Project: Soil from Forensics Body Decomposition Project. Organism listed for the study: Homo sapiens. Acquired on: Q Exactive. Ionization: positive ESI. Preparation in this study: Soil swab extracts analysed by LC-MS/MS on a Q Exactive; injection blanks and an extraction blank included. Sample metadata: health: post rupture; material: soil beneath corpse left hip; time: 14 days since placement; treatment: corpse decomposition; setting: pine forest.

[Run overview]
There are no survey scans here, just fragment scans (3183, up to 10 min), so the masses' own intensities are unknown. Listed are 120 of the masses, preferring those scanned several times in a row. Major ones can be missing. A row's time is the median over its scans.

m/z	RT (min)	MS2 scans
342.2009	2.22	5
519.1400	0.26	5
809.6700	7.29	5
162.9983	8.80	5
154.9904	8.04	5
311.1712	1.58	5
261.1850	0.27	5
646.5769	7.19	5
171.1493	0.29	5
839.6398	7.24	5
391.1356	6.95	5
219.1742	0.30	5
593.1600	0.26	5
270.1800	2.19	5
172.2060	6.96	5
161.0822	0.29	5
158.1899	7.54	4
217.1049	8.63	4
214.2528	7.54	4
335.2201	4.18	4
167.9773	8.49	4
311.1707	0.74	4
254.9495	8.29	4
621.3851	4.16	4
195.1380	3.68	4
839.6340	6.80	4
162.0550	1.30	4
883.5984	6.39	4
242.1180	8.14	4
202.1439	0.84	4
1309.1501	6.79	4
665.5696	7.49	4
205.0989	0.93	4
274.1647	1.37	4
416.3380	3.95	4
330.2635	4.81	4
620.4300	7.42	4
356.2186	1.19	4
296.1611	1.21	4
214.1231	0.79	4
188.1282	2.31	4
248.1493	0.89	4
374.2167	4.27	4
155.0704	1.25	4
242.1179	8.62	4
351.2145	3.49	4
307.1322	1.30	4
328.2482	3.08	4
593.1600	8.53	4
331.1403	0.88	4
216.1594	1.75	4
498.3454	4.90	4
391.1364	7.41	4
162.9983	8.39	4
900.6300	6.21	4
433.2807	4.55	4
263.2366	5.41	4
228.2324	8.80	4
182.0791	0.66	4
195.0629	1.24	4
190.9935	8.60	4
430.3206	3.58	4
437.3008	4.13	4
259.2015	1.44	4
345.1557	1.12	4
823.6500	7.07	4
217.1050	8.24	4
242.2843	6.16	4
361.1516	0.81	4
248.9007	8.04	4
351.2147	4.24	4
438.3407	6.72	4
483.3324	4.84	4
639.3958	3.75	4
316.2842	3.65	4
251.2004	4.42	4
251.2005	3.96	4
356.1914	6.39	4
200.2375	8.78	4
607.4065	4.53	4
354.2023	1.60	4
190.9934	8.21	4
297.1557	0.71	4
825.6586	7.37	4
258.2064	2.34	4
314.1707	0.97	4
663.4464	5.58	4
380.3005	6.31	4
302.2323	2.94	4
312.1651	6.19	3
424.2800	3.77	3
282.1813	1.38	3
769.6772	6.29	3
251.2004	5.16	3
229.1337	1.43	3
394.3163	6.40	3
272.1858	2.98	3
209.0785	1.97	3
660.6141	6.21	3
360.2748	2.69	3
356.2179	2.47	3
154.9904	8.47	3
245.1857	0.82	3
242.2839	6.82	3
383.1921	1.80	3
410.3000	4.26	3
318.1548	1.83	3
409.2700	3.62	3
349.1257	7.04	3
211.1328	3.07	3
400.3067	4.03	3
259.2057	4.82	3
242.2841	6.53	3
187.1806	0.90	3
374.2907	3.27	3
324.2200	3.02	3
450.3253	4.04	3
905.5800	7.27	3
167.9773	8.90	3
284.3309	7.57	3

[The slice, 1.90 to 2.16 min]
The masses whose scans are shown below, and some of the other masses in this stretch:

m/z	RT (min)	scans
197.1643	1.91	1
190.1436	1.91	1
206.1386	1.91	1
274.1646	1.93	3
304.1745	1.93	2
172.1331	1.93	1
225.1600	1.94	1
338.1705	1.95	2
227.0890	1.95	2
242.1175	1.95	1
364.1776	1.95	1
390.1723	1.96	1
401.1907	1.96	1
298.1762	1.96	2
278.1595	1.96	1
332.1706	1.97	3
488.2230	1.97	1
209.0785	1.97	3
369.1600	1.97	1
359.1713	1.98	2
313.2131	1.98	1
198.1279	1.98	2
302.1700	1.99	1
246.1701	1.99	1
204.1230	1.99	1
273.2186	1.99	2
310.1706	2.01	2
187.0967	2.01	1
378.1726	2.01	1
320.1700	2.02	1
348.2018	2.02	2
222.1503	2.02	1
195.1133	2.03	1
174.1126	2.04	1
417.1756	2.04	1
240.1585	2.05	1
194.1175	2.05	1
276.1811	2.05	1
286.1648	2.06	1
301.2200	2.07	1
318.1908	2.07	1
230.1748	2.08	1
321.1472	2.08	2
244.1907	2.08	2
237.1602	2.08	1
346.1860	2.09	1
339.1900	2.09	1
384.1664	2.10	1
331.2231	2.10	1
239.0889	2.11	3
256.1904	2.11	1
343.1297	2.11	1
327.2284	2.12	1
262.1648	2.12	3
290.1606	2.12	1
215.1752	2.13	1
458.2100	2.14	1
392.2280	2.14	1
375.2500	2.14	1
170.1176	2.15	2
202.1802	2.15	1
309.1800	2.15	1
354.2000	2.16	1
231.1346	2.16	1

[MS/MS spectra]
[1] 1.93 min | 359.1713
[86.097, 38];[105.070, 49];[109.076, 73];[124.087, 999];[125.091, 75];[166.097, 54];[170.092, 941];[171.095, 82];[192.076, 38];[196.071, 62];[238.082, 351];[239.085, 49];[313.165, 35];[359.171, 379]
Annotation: C18H23N4O4+; most likely C18H22N4O4 as [M+H]+. No structure assigned.
Annotated peaks: 105.070: C8H9+; 109.076: C6H9N2+; 124.087: C6H10N3+; 166.097: C8H12N3O+ (loss of C10H11NO3); 170.092: C7H12N3O2+ (loss of C11H11NO2); 196.071: C8H10N3O3+ (loss of C10H13NO); 238.082: C10H12N3O4+ (loss of C8H11N); 359.171: precursor

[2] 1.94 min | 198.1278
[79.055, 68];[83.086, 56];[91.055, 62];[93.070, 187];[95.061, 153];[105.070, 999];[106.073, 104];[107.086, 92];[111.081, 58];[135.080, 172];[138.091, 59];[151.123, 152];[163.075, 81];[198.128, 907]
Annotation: C14H16N+; most likely C14H16N as [M]+. No structure assigned.
Annotated peaks: 79.055: C6H7+ (loss of C8H9N); 83.086: C6H11+ (loss of C8H5N); 91.055: C7H7+ (loss of C7H9N); 93.070: C7H9+ (loss of C7H7N); 105.070: C8H9+ (loss of C6H7N); 107.086: C8H11+ (loss of C6H5N); 198.128: precursor
Possible structures for C14H16N [M]+ (probability): 4-methyl-1-[(3-methylphenyl)methyl]pyridin-1-ium, Cc1cc[n+](Cc2cccc(C)c2)cc1 (7%); 3-methyl-1-[(3-methylphenyl)methyl]pyridin-1-ium, Cc1cccc(C[n+]2cccc(C)c2)c1 (5%); none of these (88%)

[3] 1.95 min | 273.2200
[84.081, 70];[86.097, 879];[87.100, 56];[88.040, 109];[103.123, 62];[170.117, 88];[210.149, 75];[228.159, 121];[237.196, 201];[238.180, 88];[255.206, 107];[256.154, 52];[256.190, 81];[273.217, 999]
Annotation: C14H29N2O3+; most likely C14H28N2O3 as [M+H]+. No structure assigned.
Annotated peaks: 84.081: C5H10N+ (loss of C9H19NO3); 86.097: C5H12N+ (loss of C9H17NO3); 88.040: C3H6NO2+ (loss of C11H23NO); 103.123: C5H15N2+ (loss of C9H14O3); 170.117: C9H16NO2+ (loss of C5H13NO); 210.149: C12H20NO2+; 228.159: C12H22NO3+ (loss of C2H7N); 237.196: C14H25N2O+ (loss of 2 H2O); 238.180: C14H24NO2+ (loss of H2O + NH3); 255.206: C14H27N2O2+ (loss of H2O); 256.190: C14H26NO3+ (loss of NH3); 273.217: precursor

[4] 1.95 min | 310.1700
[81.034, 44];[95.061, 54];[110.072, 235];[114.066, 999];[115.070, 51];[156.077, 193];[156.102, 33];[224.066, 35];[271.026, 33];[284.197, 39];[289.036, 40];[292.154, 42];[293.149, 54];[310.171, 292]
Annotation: Fragments with one fitting formula: 114.066 C4H8N3O+, 110.072 C5H8N3+, 95.061 C5H7N2+. Often a marker: 110.072 (histidine immonium); isomers are possible. No formula scored well. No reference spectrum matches.

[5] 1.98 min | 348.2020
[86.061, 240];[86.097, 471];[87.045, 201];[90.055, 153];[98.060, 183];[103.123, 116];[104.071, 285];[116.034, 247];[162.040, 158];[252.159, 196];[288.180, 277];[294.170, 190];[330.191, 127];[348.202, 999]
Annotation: Best ion formula, uncertain: C16H30NO7+.
Annotated peaks: 86.061: C4H8NO+; 86.097: C5H12N+; 87.045: C4H7O2+; 90.055: C3H8NO2+; 98.060: C5H8NO+; 104.071: C4H10NO2+; 116.034: C4H6NO3+; 162.040: C5H8NO5+ (loss of C11H22O2); 252.159: C14H22NO3+; 288.180: C14H26NO5+ (loss of C2H4O2); 294.170: C16H24NO4+ (loss of 3 H2O); 330.191: C16H28NO6+ (loss of H2O); 348.202: precursor

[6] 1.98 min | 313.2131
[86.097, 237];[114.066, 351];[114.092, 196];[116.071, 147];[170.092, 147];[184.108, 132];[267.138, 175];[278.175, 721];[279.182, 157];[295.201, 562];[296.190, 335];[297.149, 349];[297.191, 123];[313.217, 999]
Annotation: Fragments with one fitting formula: 116.071 C5H10NO2+, 114.092 C6H12NO+, 86.097 C5H12N+. Often a marker: 86.097 (leucine or isoleucine immonium); isomers are possible. No formula scored well. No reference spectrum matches.

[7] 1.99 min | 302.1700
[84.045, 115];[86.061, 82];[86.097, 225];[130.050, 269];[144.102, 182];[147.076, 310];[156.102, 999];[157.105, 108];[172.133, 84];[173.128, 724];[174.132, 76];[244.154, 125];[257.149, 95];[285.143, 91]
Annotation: Best formula C13H23N3O5 as [M+H]+; not identified further.
Annotated peaks: 84.045: C4H6NO+; 86.061: C4H8NO+; 86.097: C5H12N+; 130.050: C5H8NO3+ (loss of C8H16N2O2); 144.102: C7H14NO2+ (loss of C6H10N2O3); 147.076: C5H11N2O3+ (loss of C8H13NO2); 156.102: C8H14NO2+ (loss of C5H10N2O3); 172.133: C9H18NO2+ (loss of C4H6N2O3); 173.128: C8H17N2O2+ (loss of C5H7NO3); 244.154: C12H22NO4+ (loss of CH2N2O); 257.149: C12H21N2O4+ (loss of CH3NO)

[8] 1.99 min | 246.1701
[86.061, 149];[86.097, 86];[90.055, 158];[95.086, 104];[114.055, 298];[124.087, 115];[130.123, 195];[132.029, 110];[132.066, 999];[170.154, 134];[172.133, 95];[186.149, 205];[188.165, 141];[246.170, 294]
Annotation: Ion formula C12H24NO4+; adduct and structure open.
Annotated peaks: 86.061: C4H8NO+ (loss of C8H16O3); 86.097: C5H12N+ (loss of C7H12O4); 90.055: C3H8NO2+ (loss of C9H16O2); 95.086: C7H11+ (loss of C5H13NO4); 114.055: C5H8NO2+ (loss of C7H16O2); 130.123: C7H16NO+ (loss of C5H8O3); 132.029: C4H6NO4+ (loss of C8H18); 132.066: C5H10NO3+ (loss of C7H14O); 170.154: C10H20NO+ (loss of C2H4O3); 172.133: C9H18NO2+ (loss of C3H6O2); 186.149: C10H20NO2+ (loss of C2H4O2); 188.165: C10H22NO2+ (loss of C2H2O2); 246.170: precursor

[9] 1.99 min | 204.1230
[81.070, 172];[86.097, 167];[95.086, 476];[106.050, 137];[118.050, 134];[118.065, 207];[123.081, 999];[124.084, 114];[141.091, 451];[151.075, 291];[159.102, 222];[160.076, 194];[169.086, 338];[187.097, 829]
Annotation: Ion formula C9H18NO4+; adduct and structure open.
Annotated peaks: 81.070: C6H9+ (loss of C3H9NO4); 95.086: C7H11+ (loss of C2H7NO4); 123.081: C8H11O+; 141.091: C8H13O2+ (loss of CH5NO2); 151.075: C9H11O2+ (loss of 2 H2O + NH3); 159.102: C8H15O3+ (loss of CH3NO); 169.086: C9H13O3+ (loss of H2O + NH3); 187.097: C9H15O4+ (loss of NH3)

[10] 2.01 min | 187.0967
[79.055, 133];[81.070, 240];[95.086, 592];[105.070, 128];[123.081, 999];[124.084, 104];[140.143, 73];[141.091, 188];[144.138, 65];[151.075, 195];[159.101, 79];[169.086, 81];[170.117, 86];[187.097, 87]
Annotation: Ion formula C9H15O4+; adduct and structure open.
Annotated peaks: 79.055: C6H7+ (loss of C3H8O4); 81.070: C6H9+ (loss of C3H6O4); 95.086: C7H11+ (loss of C2H4O4); 105.070: C8H9+; 123.081: C8H11O+ (loss of CH2O2 + H2O); 141.091: C8H13O2+ (loss of CH2O2); 151.075: C9H11O2+ (loss of 2 H2O); 159.101: C8H15O3+ (loss of CO); 169.086: C9H13O3+ (loss of H2O); 187.097: precursor

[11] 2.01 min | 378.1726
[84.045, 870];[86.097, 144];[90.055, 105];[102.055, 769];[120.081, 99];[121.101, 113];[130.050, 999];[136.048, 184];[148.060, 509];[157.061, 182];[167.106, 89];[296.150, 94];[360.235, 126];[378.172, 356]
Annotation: Fragments with one fitting formula: 157.061 C6H9N2O3+, 130.050 C5H8NO3+, 120.081 C8H10N+, 102.055 C4H8NO2+, 90.055 C3H8NO2+, 86.097 C5H12N+, 84.045 C4H6NO+. Often a marker: 84.045 (glutamate or glutamine fragment); isomers are possible. No formula scored well. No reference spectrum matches.

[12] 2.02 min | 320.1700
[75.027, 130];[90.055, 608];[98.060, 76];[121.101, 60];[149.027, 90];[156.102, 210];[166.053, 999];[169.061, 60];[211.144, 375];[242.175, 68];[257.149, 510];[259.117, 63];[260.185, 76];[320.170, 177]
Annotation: Best ion formula, uncertain: C14H26NO7+. This scan alone may not settle the call.

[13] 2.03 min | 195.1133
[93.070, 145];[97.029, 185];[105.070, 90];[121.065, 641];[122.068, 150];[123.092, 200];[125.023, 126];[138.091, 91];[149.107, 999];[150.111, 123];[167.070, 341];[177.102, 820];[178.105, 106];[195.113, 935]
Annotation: Best ion formula, uncertain: C10H15N2O2+.
Annotated peaks: 93.070: C7H9+ (loss of C3H6N2O2); 97.029: C5H5O2+ (loss of C5H10N2); 105.070: C8H9+ (loss of C2H6N2O2); 121.065: C8H9O+ (loss of C2H6N2O); 123.092: C7H11N2+ (loss of C3H4O2); 138.091: C8H12NO+ (loss of C2H3NO); 149.107: C9H13N2+ (loss of CH2O2); 177.102: C10H13N2O+ (loss of H2O); 195.113: precursor

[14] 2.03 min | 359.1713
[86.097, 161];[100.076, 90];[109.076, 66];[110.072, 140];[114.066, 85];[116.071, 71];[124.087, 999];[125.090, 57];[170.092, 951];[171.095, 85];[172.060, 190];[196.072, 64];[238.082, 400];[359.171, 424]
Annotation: C18H23N4O4+; most likely C18H22N4O4 as [M+H]+. No structure assigned.
Annotated peaks: 86.097: C5H12N+; 100.076: C5H10NO+; 109.076: C6H9N2+; 110.072: C5H8N3+; 114.066: C4H8N3O+; 116.071: C5H10NO2+; 124.087: C6H10N3+; 170.092: C7H12N3O2+ (loss of C11H11NO2); 172.060: C7H10NO4+ (loss of C11H13N3); 196.072: C8H10N3O3+ (loss of C10H13NO); 238.082: C10H12N3O4+ (loss of C8H11N); 359.171: precursor

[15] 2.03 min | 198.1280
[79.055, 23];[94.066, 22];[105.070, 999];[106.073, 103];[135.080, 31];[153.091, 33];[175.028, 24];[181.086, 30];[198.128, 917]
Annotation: C14H16N+; most likely C14H16N as [M]+. No structure assigned.
Annotated peaks: 105.070: C8H9+ (loss of C6H7N); 198.128: precursor
Possible structures for C14H16N [M]+ (probability): 4-methyl-1-[(3-methylphenyl)methyl]pyridin-1-ium, Cc1cc[n+](Cc2cccc(C)c2)cc1 (7%); 3-methyl-1-[(3-methylphenyl)methyl]pyridin-1-ium, Cc1cccc(C[n+]2cccc(C)c2)c1 (5%); none of these (88%)

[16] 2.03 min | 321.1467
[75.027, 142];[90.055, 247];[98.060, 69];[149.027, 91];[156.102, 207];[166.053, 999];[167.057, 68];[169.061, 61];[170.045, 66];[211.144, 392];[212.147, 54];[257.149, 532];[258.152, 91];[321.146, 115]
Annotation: Formula candidates: C13H25N2O5S+, score 0.56. If right, neutral C13H24N2O5S, [M+H]+. Under C13H25N2O5S+: assigned product ions: 257.149 C12H21N2O4+, 211.144 C11H19N2O2+, 170.045 C7H8NO4+, 169.061 C7H9N2O3+, 166.053 C5H12NO3S+, 156.102 C8H14NO2+, 149.027 C5H9O3S+, 98.060 C5H8NO+, 90.055 C3H8NO2+, 75.027 C3H7S+. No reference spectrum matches.

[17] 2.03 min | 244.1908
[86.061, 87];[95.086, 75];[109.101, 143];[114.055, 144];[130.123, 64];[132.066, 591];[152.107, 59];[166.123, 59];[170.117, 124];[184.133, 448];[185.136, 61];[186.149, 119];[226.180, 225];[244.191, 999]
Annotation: C13H26NO3+; most likely C13H25NO3 as [M+H]+. No structure assigned.
Annotated peaks: 86.061: C4H8NO+ (loss of C9H18O2); 95.086: C7H11+ (loss of C6H15NO3); 109.101: C8H13+ (loss of C5H13NO3); 114.055: C5H8NO2+ (loss of C8H18O); 130.123: C7H16NO+ (loss of C6H10O2); 132.066: C5H10NO3+ (loss of C8H16); 166.123: C10H16NO+; 170.117: C9H16NO2+ (loss of C4H10O); 184.133: C10H18NO2+ (loss of C3H8O); 186.149: C10H20NO2+ (loss of C3H6O); 226.180: C13H24NO2+ (loss of H2O); 244.191: precursor
Possible structures for C13H25NO3 [M+H]+ (probability): CCCCCC(CC)N1CC(O)CC1C(=O)O (23%); none of these (77%)

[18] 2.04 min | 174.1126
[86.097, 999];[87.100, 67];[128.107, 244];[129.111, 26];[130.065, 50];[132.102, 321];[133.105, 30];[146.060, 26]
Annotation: [M+H]+, C8H15NO3, CC(=O)NC(CC(C)C)C(=O)O, N-acetyl-l-leucine [level 2] Isomers are not excluded.
Annotated peaks: 86.097: C5H12N+ (loss of C3H4O3); 128.107: C7H14NO+ (loss of CH2O2); 132.102: C6H14NO2+ (loss of C2H2O)

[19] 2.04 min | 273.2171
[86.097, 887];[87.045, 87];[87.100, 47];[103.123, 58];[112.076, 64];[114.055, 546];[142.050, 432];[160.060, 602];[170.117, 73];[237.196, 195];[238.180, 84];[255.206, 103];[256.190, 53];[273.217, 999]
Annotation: C14H29N2O3+; most likely C14H28N2O3 as [M+H]+. No structure assigned.
Annotated peaks: 86.097: C5H12N+ (loss of C9H17NO3); 87.045: C4H7O2+ (loss of C10H22N2O); 103.123: C5H15N2+ (loss of C9H14O3); 112.076: C6H10NO+ (loss of C8H19NO2); 114.055: C5H8NO2+ (loss of C9H21NO); 142.050: C6H8NO3+; 170.117: C9H16NO2+ (loss of C5H13NO); 237.196: C14H25N2O+ (loss of 2 H2O); 238.180: C14H24NO2+ (loss of H2O + NH3); 255.206: C14H27N2O2+ (loss of H2O); 273.217: precursor
Possible structures for C14H28N2O3 [M+H]+ (probability): NCCCCCNC(=O)CCCCCCCC(=O)O (in silico) (16%); none of these (84%)

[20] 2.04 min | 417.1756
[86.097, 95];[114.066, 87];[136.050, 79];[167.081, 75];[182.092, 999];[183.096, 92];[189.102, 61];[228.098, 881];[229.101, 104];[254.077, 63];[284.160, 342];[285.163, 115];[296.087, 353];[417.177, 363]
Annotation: Fragments with one fitting formula: 114.066 C4H8N3O+, 86.097 C5H12N+. Formula candidates: C20H25N4O6+, score 0.08. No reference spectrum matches.

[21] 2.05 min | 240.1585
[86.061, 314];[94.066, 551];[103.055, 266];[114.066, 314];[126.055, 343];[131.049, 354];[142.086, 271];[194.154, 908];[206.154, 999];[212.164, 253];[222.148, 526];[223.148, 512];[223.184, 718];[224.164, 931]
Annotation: Mass differences fit H2O to 222.148, CO to 212.164, CH2O2 to 194.154. Formula candidates: C13H22NO3+, score 0.88. If right, neutral C13H21NO3, [M+H]+. Under C13H22NO3+: assigned product ions: 222.148 C13H20NO2+, 212.164 C12H22NO2+, 194.154 C12H20NO+, 142.086 C7H12NO2+, 131.049 C9H7O+, 126.055 C6H8NO2+, 103.055 C8H7+, 94.066 C6H8N+, 86.061 C4H8NO+. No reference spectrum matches.

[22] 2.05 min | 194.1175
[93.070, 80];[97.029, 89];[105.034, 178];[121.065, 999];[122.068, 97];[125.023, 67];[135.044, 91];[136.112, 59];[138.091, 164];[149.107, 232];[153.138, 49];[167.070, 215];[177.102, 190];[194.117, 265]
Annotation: C11H16NO2+; most likely C11H15NO2 as [M+H]+. No structure assigned.
Annotated peaks: 93.070: C7H9+ (loss of C4H7NO2); 97.029: C5H5O2+ (loss of C6H11N); 105.034: C7H5O+ (loss of C4H11NO); 121.065: C8H9O+ (loss of C3H7NO); 135.044: C8H7O2+ (loss of C3H9N); 136.112: C9H14N+ (loss of C2H2O2); 138.091: C8H12NO+ (loss of C3H4O); 194.117: precursor
Possible structures for C11H15NO2 [M+H]+ (probability): N-[2-(4-hydroxyphenyl)ethyl]propanamide, CCC(=O)NCCc1ccc(O)cc1 (21%); none of these (79%)

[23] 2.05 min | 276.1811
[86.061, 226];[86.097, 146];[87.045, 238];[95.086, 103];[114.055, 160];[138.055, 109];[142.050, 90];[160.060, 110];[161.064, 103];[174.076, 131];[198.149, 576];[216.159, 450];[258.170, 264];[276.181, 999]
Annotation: C13H26NO5+; most likely C13H25NO5 as [M+H]+. No structure assigned.
Annotated peaks: 86.061: C4H8NO+ (loss of C9H18O4); 86.097: C5H12N+ (loss of C8H14O5); 87.045: C4H7O2+ (loss of C9H19NO3); 95.086: C7H11+ (loss of C6H15NO5); 114.055: C5H8NO2+ (loss of C8H18O3); 138.055: C7H8NO2+; 142.050: C6H8NO3+; 160.060: C6H10NO4+ (loss of C7H16O); 174.076: C7H12NO4+ (loss of C6H14O); 198.149: C11H20NO2+ (loss of C2H6O3); 216.159: C11H22NO3+ (loss of C2H4O2); 258.170: C13H24NO4+ (loss of H2O); 276.181: precursor
Possible structures for C13H25NO5 [M+H]+ (probability): CCCCCC(O)C(CC(=O)O)NCCCC(=O)O (in silico) (11%); none of these (89%)

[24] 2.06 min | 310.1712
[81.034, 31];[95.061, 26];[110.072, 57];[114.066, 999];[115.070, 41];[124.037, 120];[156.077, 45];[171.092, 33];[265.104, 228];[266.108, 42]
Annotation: Fragments with one fitting formula: 114.066 C4H8N3O+, 110.072 C5H8N3+. No formula scored well. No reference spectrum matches.

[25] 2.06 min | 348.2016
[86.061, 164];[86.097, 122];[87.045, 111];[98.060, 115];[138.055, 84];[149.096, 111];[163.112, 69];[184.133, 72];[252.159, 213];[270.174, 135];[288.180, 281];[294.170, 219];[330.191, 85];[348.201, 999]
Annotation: Best ion formula, uncertain: C16H30NO7+.
Annotated peaks: 86.061: C4H8NO+; 86.097: C5H12N+; 87.045: C4H7O2+; 98.060: C5H8NO+; 138.055: C7H8NO2+; 149.096: C10H13O+; 163.112: C11H15O+; 184.133: C10H18NO2+ (loss of C6H12O5); 252.159: C14H22NO3+; 288.180: C14H26NO5+ (loss of C2H4O2); 294.170: C16H24NO4+ (loss of 3 H2O); 330.191: C16H28NO6+ (loss of H2O); 348.201: precursor

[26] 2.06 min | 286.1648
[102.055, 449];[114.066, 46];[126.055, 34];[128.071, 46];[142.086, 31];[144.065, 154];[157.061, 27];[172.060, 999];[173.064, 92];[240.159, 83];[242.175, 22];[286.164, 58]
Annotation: C14H24NO5+; most likely C14H23NO5 as [M+H]+. No structure assigned.
Annotated peaks: 102.055: C4H8NO2+ (loss of C10H16O3); 128.071: C6H10NO2+ (loss of C8H14O3); 144.065: C6H10NO3+ (loss of C8H14O2); 172.060: C7H10NO4+ (loss of C7H14O); 240.159: C13H22NO3+ (loss of CH2O2); 286.164: precursor

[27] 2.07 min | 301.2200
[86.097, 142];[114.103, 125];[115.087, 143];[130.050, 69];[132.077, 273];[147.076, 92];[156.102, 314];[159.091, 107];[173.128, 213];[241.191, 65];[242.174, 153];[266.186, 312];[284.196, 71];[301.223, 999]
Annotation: Fragments with one fitting formula: 86.097 C5H12N+. Often a marker: 86.097 (leucine or isoleucine immonium); isomers are possible. No formula scored well. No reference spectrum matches.

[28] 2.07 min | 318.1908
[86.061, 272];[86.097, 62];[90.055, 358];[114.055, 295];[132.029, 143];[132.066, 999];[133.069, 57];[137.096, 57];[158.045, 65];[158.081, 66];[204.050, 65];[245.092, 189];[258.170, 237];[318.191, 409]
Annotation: C15H28NO6+; most likely C15H27NO6 as [M+H]+. No structure assigned.
Annotated peaks: 86.061: C4H8NO+; 86.097: C5H12N+; 90.055: C3H8NO2+; 114.055: C5H8NO2+; 132.029: C4H6NO4+ (loss of C11H22O2); 132.066: C5H10NO3+ (loss of C10H18O3); 137.096: C9H13O+ (loss of C6H15NO5); 158.045: C6H8NO4+ (loss of C9H20O2); 158.081: C7H12NO3+ (loss of C8H16O3); 204.050: C7H10NO6+ (loss of C8H18); 258.170: C13H24NO4+ (loss of C2H4O2); 318.191: precursor

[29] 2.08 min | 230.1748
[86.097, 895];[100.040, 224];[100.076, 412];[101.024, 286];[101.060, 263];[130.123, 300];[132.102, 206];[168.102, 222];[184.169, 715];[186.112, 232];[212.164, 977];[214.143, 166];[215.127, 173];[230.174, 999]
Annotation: Ion formula C12H24NO3+; adduct and structure open.
Annotated peaks: 86.097: C5H12N+ (loss of C7H12O3); 100.040: C4H6NO2+ (loss of C8H18O); 100.076: C5H10NO+ (loss of C7H14O2); 101.024: C4H5O3+ (loss of C8H19N); 101.060: C5H9O2+ (loss of C7H15NO); 130.123: C7H16NO+ (loss of C5H8O2); 132.102: C6H14NO2+ (loss of C6H10O); 168.102: C9H14NO2+; 184.169: C11H22NO+ (loss of CH2O2); 186.112: C9H16NO3+ (loss of C3H8); 212.164: C12H22NO2+ (loss of H2O); 214.143: C11H20NO3+ (loss of CH4); 230.174: precursor

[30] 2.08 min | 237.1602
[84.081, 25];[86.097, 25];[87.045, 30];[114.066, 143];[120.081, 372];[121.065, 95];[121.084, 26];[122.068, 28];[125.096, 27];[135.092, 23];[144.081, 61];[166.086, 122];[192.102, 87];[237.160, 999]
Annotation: Best ion formula, uncertain: C13H21N2O2+.
Annotated peaks: 84.081: C5H10N+ (loss of C8H11NO2); 86.097: C5H12N+ (loss of C8H9NO2); 87.045: C4H7O2+ (loss of C9H14N2); 120.081: C8H10N+ (loss of C5H11NO2); 121.065: C8H9O+ (loss of C5H12N2O); 135.092: C8H11N2+ (loss of C5H10O2); 144.081: C10H10N+; 166.086: C9H12NO2+ (loss of C4H9N); 192.102: C11H14NO2+ (loss of C2H7N); 237.160: precursor

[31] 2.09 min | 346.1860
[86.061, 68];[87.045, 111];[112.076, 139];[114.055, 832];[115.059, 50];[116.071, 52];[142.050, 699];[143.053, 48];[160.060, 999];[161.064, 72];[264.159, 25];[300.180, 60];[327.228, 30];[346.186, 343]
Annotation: Fragments with one fitting formula: 142.050 C6H8NO3+, 116.071 C5H10NO2+, 114.055 C5H8NO2+, 112.076 C6H10NO+, 87.045 C4H7O2+, 86.061 C4H8NO+. No formula scored well. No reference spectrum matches.

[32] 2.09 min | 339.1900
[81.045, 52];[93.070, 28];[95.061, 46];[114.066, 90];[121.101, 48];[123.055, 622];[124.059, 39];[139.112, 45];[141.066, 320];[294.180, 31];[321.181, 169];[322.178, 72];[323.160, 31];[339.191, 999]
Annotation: Mass differences fit H2O to 321.181. Formula candidates: C17H27N2O5+, score 0.54. If right, neutral C17H26N2O5, [M+H]+. Under C17H27N2O5+: assigned ions: 323.160 C16H23N2O5+, 321.181 C17H25N2O4+, 141.066 C6H9N2O2+, 139.112 C9H15O+, 123.055 C6H7N2O+, 95.061 C5H7N2+, 93.070 C7H9+, 81.045 C4H5N2+. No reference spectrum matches.

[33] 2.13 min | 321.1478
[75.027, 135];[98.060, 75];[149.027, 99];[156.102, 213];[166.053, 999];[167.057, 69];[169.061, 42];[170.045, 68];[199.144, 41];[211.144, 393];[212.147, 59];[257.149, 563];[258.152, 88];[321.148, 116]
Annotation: Formula candidates: C13H25N2O5S+, score 0.86. If right, neutral C13H24N2O5S, [M+H]+. Under C13H25N2O5S+: assigned ions: 257.149 C12H21N2O4+, 211.144 C11H19N2O2+, 199.144 C10H19N2O2+, 170.045 C7H8NO4+, 169.061 C7H9N2O3+, 166.053 C5H12NO3S+, 156.102 C8H14NO2+, 149.027 C5H9O3S+, 98.060 C5H8NO+, 75.027 C3H7S+. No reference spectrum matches.

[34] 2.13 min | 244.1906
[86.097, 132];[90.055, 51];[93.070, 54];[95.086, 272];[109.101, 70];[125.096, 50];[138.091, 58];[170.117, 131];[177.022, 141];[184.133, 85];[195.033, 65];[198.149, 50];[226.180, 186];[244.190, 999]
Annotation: C13H26NO3+; most likely C13H25NO3 as [M+H]+. No structure assigned.
Annotated peaks: 86.097: C5H12N+ (loss of C8H14O3); 90.055: C3H8NO2+ (loss of C10H18O); 93.070: C7H9+; 95.086: C7H11+ (loss of C6H15NO3); 109.101: C8H13+ (loss of C5H13NO3); 170.117: C9H16NO2+ (loss of C4H10O); 184.133: C10H18NO2+ (loss of C3H8O); 198.149: C11H20NO2+ (loss of C2H6O); 226.180: C13H24NO2+ (loss of H2O); 244.190: precursor

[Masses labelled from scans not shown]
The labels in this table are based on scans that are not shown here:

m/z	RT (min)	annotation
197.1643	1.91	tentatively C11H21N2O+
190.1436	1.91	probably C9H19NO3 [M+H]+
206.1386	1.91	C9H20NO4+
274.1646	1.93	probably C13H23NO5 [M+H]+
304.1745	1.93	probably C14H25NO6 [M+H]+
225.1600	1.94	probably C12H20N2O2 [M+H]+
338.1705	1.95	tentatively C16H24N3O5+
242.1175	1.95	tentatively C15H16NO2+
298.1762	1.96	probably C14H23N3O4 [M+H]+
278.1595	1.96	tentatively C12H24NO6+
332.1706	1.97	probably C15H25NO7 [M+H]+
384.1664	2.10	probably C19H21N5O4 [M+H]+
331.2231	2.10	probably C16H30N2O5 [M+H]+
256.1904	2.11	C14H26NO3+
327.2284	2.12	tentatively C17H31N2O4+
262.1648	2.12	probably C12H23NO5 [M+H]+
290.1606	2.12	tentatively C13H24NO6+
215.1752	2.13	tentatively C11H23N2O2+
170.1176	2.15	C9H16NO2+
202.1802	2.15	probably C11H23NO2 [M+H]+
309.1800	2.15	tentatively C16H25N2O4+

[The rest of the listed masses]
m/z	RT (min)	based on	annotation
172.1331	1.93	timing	probably [M+H-H2O]+ of the molecule that gives 190.1436 (C9H19NO3)
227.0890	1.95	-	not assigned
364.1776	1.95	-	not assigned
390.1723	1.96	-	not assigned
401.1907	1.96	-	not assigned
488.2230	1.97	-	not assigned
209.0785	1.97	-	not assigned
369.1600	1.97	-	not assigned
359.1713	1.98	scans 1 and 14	probably C18H22N4O4 [M+H]+
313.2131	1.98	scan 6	not assigned
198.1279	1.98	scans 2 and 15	probably C14H16N [M]+
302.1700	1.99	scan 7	probably C13H23N3O5 [M+H]+
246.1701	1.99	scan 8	C12H24NO4+
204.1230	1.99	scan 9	C9H18NO4+
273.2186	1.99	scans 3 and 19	probably C14H28N2O3 [M+H]+
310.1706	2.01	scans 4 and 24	not assigned
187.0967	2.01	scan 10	C9H15O4+
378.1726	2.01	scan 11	not assigned
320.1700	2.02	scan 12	tentatively C14H26NO7+
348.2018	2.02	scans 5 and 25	tentatively C16H30NO7+
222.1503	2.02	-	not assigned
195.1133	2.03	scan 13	tentatively C10H15N2O2+
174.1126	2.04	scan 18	putatively N-acetyl-l-leucine or an isomer, C8H15NO3 [M+H]+
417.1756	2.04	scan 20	not assigned
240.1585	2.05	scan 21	not assigned
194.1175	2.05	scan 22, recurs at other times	probably C11H15NO2 [M+H]+ (perhaps background, or a peak's tail)
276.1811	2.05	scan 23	probably C13H25NO5 [M+H]+
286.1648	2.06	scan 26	probably C14H23NO5 [M+H]+
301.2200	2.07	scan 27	not assigned
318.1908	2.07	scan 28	probably C15H27NO6 [M+H]+
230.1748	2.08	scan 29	C12H24NO3+
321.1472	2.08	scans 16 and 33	not assigned
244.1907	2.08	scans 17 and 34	probably C13H25NO3 [M+H]+
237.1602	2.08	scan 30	tentatively C13H21N2O2+
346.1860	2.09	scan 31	not assigned
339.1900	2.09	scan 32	not assigned
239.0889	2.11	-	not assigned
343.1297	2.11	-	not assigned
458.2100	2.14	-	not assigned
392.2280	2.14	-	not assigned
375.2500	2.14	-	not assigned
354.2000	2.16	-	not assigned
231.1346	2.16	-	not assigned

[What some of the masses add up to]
- At 1.91 min, 2 masses probably come from one molecule, C9H19NO3: 190.1436 [M+H]+ and 172.1331 [M+H-H2O]+.